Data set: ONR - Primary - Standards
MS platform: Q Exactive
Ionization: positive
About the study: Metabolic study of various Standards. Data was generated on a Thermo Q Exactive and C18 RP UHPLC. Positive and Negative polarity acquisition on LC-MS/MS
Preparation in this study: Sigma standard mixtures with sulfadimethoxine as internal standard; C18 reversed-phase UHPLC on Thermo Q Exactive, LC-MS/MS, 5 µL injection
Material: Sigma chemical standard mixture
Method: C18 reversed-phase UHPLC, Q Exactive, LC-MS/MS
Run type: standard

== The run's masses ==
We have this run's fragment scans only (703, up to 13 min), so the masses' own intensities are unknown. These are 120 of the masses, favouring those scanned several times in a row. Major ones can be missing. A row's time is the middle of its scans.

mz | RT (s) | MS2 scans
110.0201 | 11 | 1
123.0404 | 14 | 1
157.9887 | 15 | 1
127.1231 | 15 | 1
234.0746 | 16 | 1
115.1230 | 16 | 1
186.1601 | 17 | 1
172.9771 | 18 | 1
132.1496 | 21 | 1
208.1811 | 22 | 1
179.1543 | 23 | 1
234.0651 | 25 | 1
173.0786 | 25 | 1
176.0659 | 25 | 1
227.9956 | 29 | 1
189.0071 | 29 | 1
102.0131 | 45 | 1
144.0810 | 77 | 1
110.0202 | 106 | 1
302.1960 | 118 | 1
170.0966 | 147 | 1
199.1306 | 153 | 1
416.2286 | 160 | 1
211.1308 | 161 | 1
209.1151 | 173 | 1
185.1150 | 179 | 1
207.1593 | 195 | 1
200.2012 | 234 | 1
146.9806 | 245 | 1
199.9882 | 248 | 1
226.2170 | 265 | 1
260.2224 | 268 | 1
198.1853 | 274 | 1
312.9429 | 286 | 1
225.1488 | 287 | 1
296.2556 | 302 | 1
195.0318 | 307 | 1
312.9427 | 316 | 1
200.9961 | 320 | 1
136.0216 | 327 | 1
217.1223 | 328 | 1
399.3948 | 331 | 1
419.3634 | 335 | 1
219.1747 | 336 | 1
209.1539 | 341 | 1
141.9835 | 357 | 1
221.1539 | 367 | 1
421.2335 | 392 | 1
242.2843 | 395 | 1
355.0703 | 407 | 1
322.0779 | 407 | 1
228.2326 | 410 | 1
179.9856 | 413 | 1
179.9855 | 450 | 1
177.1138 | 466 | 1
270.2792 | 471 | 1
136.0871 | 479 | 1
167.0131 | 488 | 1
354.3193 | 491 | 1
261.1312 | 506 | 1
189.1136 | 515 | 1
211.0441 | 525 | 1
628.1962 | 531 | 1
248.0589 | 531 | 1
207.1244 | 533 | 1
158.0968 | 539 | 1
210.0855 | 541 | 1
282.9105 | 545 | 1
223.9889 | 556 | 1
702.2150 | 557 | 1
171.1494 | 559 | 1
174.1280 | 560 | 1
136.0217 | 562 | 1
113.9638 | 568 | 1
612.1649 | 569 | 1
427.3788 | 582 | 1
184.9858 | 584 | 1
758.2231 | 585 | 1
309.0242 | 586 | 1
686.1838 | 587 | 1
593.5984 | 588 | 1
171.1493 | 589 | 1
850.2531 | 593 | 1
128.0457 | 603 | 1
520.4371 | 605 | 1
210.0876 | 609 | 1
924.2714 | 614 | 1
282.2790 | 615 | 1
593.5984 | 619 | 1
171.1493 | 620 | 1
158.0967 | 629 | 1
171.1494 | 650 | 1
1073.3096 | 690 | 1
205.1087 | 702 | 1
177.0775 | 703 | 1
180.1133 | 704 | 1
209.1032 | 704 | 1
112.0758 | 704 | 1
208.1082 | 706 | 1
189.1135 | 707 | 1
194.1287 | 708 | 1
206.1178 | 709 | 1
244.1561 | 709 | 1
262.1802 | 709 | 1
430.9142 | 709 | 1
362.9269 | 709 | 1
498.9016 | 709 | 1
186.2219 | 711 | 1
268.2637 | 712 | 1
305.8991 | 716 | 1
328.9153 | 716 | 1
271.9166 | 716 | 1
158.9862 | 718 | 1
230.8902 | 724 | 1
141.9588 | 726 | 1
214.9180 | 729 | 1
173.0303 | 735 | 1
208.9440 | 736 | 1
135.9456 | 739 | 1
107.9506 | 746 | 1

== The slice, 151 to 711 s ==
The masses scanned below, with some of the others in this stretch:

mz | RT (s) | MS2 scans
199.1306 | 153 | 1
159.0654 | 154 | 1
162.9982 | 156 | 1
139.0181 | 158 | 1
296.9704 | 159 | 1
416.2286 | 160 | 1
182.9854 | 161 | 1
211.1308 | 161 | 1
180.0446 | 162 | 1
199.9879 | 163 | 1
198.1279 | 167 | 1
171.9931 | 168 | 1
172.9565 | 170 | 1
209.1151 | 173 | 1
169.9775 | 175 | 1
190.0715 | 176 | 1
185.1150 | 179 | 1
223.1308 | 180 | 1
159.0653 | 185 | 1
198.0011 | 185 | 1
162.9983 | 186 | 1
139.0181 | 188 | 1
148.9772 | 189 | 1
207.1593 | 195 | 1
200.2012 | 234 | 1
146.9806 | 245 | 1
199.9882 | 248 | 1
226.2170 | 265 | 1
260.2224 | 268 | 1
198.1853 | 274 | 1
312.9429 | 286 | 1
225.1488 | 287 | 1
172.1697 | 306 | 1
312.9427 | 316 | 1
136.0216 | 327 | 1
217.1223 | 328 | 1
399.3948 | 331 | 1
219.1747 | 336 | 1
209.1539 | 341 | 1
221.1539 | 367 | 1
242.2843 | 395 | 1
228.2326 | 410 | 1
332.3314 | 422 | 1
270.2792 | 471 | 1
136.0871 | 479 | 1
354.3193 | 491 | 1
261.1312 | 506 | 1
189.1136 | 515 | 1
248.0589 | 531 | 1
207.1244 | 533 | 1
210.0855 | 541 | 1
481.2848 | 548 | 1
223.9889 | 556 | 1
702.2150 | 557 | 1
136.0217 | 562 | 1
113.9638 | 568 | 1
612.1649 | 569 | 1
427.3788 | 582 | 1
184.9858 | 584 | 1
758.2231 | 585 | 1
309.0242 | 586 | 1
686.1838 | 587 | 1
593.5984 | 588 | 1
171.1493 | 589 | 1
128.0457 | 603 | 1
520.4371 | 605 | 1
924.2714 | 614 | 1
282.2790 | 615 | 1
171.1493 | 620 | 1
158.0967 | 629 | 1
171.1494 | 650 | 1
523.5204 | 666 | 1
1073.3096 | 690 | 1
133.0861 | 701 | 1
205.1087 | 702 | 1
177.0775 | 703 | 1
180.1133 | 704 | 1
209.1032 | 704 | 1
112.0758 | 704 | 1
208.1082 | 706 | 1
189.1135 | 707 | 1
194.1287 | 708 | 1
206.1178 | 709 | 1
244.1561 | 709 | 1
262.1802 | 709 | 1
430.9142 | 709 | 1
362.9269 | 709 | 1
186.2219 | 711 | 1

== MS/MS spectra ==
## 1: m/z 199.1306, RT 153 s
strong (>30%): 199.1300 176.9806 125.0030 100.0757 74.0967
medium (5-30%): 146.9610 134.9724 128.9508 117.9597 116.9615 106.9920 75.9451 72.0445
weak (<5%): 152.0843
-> Unassigned.

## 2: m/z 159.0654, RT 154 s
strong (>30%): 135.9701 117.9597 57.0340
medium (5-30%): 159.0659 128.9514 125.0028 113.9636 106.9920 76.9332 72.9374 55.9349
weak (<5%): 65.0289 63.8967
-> Tentative composition C7H11O4+. A better scan would help confirm this.

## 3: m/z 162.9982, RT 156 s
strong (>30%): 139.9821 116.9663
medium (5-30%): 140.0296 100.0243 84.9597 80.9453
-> Likely inorganic or metal-containing ion. Estimated probability 0.80.

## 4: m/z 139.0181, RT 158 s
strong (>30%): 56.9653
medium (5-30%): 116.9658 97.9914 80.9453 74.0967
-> Likely inorganic or metal-containing ion. Estimated probability 0.80.

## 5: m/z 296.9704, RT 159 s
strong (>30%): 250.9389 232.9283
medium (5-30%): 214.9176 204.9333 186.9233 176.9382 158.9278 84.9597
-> Likely inorganic or metal-containing ion. Estimated probability 0.80.

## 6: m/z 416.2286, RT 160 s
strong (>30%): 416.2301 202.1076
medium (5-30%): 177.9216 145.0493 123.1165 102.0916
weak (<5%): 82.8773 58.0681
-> Ion C20H34NO8+, likely [M+H]+ of C20H33NO8; structure open. Estimated probability 0.91.
Chance of each structure for C20H33NO8 [M+H]+:
- COC(=O)CCC(=O)OC1CC(C)(C)N(CCOC(=O)CCC(=O)O)C(C)(C)C1 (in silico) 0.21
- other 0.79

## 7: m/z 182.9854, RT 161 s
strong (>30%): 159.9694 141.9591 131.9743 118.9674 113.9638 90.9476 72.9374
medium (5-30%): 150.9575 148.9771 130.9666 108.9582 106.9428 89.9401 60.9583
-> Likely inorganic or metal-containing ion. Estimated probability 0.80.

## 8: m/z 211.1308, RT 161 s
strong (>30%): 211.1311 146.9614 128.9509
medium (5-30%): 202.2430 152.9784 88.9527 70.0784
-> Likely inorganic or metal-containing ion. A better scan would help confirm this. Estimated probability 0.78.

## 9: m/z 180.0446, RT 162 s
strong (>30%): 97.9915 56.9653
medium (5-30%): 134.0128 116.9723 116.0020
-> Reads as calcium adduct ion (CaC6H10N3O+). Estimated probability 0.94.

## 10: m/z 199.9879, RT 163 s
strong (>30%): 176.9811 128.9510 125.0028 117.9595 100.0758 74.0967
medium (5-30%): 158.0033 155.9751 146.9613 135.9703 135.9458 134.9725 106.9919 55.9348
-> Likely inorganic or metal-containing ion. Estimated probability 0.80.

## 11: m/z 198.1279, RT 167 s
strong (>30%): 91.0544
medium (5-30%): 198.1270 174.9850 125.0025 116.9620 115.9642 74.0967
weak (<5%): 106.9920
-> The ion is C14H16N+. Estimated probability 0.95. Class: Benzene and substituted derivatives. A better scan would help confirm this.

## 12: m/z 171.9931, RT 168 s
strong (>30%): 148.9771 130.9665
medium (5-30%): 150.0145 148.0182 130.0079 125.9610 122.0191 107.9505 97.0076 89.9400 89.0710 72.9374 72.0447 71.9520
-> Likely inorganic or metal-containing ion. Estimated probability 0.80.

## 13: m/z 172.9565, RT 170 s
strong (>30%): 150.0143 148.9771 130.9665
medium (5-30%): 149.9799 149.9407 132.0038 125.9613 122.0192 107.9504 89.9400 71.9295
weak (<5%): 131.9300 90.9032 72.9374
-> Likely inorganic or metal-containing ion. Estimated probability 0.80.

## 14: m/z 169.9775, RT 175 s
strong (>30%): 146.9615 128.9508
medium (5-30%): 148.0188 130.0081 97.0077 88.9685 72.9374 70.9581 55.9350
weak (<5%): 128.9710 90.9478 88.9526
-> Likely inorganic or metal-containing ion. Estimated probability 0.80.

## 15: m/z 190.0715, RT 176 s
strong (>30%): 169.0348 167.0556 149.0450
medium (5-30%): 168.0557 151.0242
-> Likely siloxane background ion. Estimated probability 0.95.

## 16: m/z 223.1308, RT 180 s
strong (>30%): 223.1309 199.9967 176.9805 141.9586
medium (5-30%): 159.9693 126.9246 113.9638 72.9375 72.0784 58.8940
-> Likely inorganic or metal-containing ion. A better scan would help confirm this. Estimated probability 0.78.

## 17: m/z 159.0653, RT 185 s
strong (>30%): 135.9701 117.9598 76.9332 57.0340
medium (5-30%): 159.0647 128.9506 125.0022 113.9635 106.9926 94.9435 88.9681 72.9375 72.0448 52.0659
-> Tentative composition C7H11O4+. A better scan would help confirm this. Much of the strong signal is not assigned to this ion.

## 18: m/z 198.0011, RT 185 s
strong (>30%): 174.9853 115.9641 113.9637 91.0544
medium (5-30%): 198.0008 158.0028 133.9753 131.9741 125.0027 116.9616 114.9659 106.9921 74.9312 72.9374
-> Likely inorganic or metal-containing ion. Estimated probability 0.80.

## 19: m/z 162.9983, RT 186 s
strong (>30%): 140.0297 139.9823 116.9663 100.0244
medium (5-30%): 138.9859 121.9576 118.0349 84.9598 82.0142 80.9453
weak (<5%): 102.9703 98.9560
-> Likely inorganic or metal-containing ion. Estimated probability 0.80.

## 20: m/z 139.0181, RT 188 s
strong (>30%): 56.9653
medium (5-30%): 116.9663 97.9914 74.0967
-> Likely inorganic or metal-containing ion. Estimated probability 0.80.

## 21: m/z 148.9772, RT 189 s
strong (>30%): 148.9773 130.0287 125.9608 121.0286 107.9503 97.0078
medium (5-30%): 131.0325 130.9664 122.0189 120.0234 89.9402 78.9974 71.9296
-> Likely inorganic or metal-containing ion. Estimated probability 0.80.

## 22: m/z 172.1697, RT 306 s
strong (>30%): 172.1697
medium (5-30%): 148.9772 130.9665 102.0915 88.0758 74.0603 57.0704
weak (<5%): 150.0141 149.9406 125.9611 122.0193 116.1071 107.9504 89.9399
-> Ion C10H22NO+, likely [M+H]+ of C10H21NO; structure open. Estimated probability 0.99.
Chance of each structure for C10H21NO [M+H]+:
- Decanamide, CCCCCCCCCC(N)=O 0.48
- other 0.52

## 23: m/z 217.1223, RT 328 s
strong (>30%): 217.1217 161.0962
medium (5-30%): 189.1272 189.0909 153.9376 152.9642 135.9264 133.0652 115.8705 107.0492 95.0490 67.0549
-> The ion is C14H17O2+. Estimated probability 0.99.

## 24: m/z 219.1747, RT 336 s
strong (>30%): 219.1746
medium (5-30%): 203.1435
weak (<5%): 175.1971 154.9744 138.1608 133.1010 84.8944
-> The ion is C15H23O+. Estimated probability 0.98.

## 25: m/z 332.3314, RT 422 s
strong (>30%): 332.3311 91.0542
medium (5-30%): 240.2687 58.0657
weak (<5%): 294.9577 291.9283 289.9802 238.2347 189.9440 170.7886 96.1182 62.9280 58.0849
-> Tentative formulas, best first: C23H42N+ 0.68.

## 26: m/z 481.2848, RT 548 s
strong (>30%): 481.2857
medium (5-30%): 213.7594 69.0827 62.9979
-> The ion is C28H43NaO3P+. Another ion of the same compound would help confirm this.

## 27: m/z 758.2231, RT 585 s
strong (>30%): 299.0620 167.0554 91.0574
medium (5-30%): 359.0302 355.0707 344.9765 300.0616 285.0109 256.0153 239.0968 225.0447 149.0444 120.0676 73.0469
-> Likely siloxane background ion. Estimated probability 0.95.

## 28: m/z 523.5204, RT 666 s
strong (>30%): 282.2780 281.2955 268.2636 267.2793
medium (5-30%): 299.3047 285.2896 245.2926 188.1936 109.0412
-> Ion C33H67N2O2+, likely [M+H]+ of C33H66N2O2; structure open. Estimated probability 0.97.
Chance of each structure for C33H66N2O2 [M+H]+:
- N-[(hexadecanoylamino)methyl]hexadecanamide, CCCCCCCCCCCCCCCC(=O)NCNC(=O)CCCCCCCCCCCCCCC 0.11
- CCCCCCCCCCCCCCCC(=O)NCCNC(=O)CCCCCCCCCCCCCC (in silico) 0.07
- N-[3-(pentadecanoylamino)propyl]pentadecanamide, CCCCCCCCCCCCCCC(=O)NCCCNC(=O)CCCCCCCCCCCCCC 0.04
- other 0.78

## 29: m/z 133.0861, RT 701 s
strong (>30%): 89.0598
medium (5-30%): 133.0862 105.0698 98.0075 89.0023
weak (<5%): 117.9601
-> The ion is C6H13O3+. Possibly formed in the source. Estimated probability 1.00.

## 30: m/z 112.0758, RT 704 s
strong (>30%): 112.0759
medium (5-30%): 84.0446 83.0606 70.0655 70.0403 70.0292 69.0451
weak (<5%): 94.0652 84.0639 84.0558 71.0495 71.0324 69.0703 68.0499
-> Ion C6H10NO+, likely [M+H]+ of C6H9NO; structure open. Estimated probability 0.96.
Chance of each structure for C6H9NO [M+H]+:
- N-Vinyl-2-pyrrolidone, C=CN1CCCC1=O 0.08
- 2-methyl-3,5-dihydro-2H-pyridin-4-one, CC1CC(=O)CC=N1 0.05
- Cc1nc(C)c(C)o1 0.04
- 4-[(E)-prop-1-enyl]azetidin-2-one, CC=CC1CC(=O)N1 0.03
- other 0.80

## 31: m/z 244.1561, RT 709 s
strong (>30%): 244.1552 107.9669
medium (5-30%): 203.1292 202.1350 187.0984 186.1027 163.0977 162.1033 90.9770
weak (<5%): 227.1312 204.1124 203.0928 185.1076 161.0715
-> Tentative composition C13H18N5+. Another ion of the same compound would help confirm this. Estimated probability 0.70.

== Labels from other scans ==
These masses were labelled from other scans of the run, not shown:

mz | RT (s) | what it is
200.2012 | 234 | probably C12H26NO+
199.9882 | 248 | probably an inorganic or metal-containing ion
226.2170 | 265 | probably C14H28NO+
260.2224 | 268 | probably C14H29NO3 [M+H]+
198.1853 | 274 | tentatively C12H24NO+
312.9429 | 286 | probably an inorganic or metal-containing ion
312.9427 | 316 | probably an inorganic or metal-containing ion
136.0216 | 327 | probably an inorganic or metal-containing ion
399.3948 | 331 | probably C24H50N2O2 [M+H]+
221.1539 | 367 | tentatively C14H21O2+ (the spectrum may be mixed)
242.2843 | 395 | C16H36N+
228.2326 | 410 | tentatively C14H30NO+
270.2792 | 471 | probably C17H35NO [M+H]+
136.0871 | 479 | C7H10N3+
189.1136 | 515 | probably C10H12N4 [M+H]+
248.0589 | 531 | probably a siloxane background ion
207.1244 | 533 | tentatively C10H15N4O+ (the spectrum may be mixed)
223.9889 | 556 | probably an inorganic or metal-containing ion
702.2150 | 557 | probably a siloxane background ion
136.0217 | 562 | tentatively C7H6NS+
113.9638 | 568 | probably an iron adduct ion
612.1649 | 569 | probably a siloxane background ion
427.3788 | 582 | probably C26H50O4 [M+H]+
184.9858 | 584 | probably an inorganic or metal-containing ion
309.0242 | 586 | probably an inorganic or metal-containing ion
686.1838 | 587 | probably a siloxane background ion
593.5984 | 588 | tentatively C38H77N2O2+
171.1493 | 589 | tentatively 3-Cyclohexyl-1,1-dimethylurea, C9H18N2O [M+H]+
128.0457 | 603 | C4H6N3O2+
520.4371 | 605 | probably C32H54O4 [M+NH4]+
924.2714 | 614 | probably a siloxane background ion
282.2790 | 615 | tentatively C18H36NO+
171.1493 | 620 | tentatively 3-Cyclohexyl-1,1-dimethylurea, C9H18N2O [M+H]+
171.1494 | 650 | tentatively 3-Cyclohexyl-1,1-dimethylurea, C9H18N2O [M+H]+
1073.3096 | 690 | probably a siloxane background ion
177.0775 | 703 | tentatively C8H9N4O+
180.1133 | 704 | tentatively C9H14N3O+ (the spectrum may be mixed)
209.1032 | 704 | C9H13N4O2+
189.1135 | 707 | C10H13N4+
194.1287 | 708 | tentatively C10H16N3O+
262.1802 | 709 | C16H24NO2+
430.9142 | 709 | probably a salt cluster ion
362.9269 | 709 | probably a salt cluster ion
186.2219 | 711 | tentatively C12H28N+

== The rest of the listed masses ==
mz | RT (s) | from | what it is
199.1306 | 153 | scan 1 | unassigned
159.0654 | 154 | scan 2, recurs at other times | tentatively C7H11O4+ (perhaps background, or a peak's tail)
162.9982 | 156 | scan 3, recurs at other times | probably an inorganic or metal-containing ion (perhaps background, or a peak's tail)
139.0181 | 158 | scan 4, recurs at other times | probably an inorganic or metal-containing ion (perhaps background, or a peak's tail)
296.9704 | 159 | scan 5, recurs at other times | probably an inorganic or metal-containing ion (perhaps background, or a peak's tail)
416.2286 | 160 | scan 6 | probably C20H33NO8 [M+H]+
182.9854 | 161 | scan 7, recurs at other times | probably an inorganic or metal-containing ion (perhaps background, or a peak's tail)
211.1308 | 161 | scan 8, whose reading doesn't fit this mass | unassigned
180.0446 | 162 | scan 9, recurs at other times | probably a calcium adduct ion (perhaps background, or a peak's tail)
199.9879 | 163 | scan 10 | probably an inorganic or metal-containing ion
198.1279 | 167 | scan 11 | probably C14H16N+
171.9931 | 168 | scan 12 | probably an inorganic or metal-containing ion
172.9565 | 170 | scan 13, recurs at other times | probably an inorganic or metal-containing ion (perhaps background, or a peak's tail)
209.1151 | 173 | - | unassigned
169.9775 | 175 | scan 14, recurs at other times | probably an inorganic or metal-containing ion (perhaps background, or a peak's tail)
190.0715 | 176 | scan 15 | probably a siloxane background ion
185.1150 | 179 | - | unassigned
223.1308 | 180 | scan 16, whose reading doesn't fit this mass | unassigned
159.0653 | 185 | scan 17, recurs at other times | tentatively C7H11O4+ (the spectrum may be mixed) (perhaps background, or a peak's tail)
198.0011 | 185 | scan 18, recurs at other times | probably an inorganic or metal-containing ion (perhaps background, or a peak's tail)
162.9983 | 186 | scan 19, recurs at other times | probably an inorganic or metal-containing ion (perhaps background, or a peak's tail)
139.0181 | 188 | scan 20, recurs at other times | probably an inorganic or metal-containing ion (perhaps background, or a peak's tail)
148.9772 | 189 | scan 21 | probably an inorganic or metal-containing ion
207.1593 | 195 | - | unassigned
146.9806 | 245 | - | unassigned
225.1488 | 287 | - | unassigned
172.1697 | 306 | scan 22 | probably C10H21NO [M+H]+
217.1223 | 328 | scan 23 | C14H17O2+
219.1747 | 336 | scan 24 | C15H23O+
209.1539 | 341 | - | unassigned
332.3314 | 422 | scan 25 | unassigned
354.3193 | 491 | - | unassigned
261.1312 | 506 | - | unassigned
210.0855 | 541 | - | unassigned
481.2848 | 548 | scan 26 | probably C28H43NaO3P+
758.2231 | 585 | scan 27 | probably a siloxane background ion
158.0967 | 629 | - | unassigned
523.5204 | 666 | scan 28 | probably C33H66N2O2 [M+H]+
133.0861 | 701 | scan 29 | C6H13O3+
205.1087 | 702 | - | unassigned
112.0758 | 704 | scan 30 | probably C6H9NO [M+H]+
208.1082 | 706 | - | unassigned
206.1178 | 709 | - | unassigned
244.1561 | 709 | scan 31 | tentatively C13H18N5+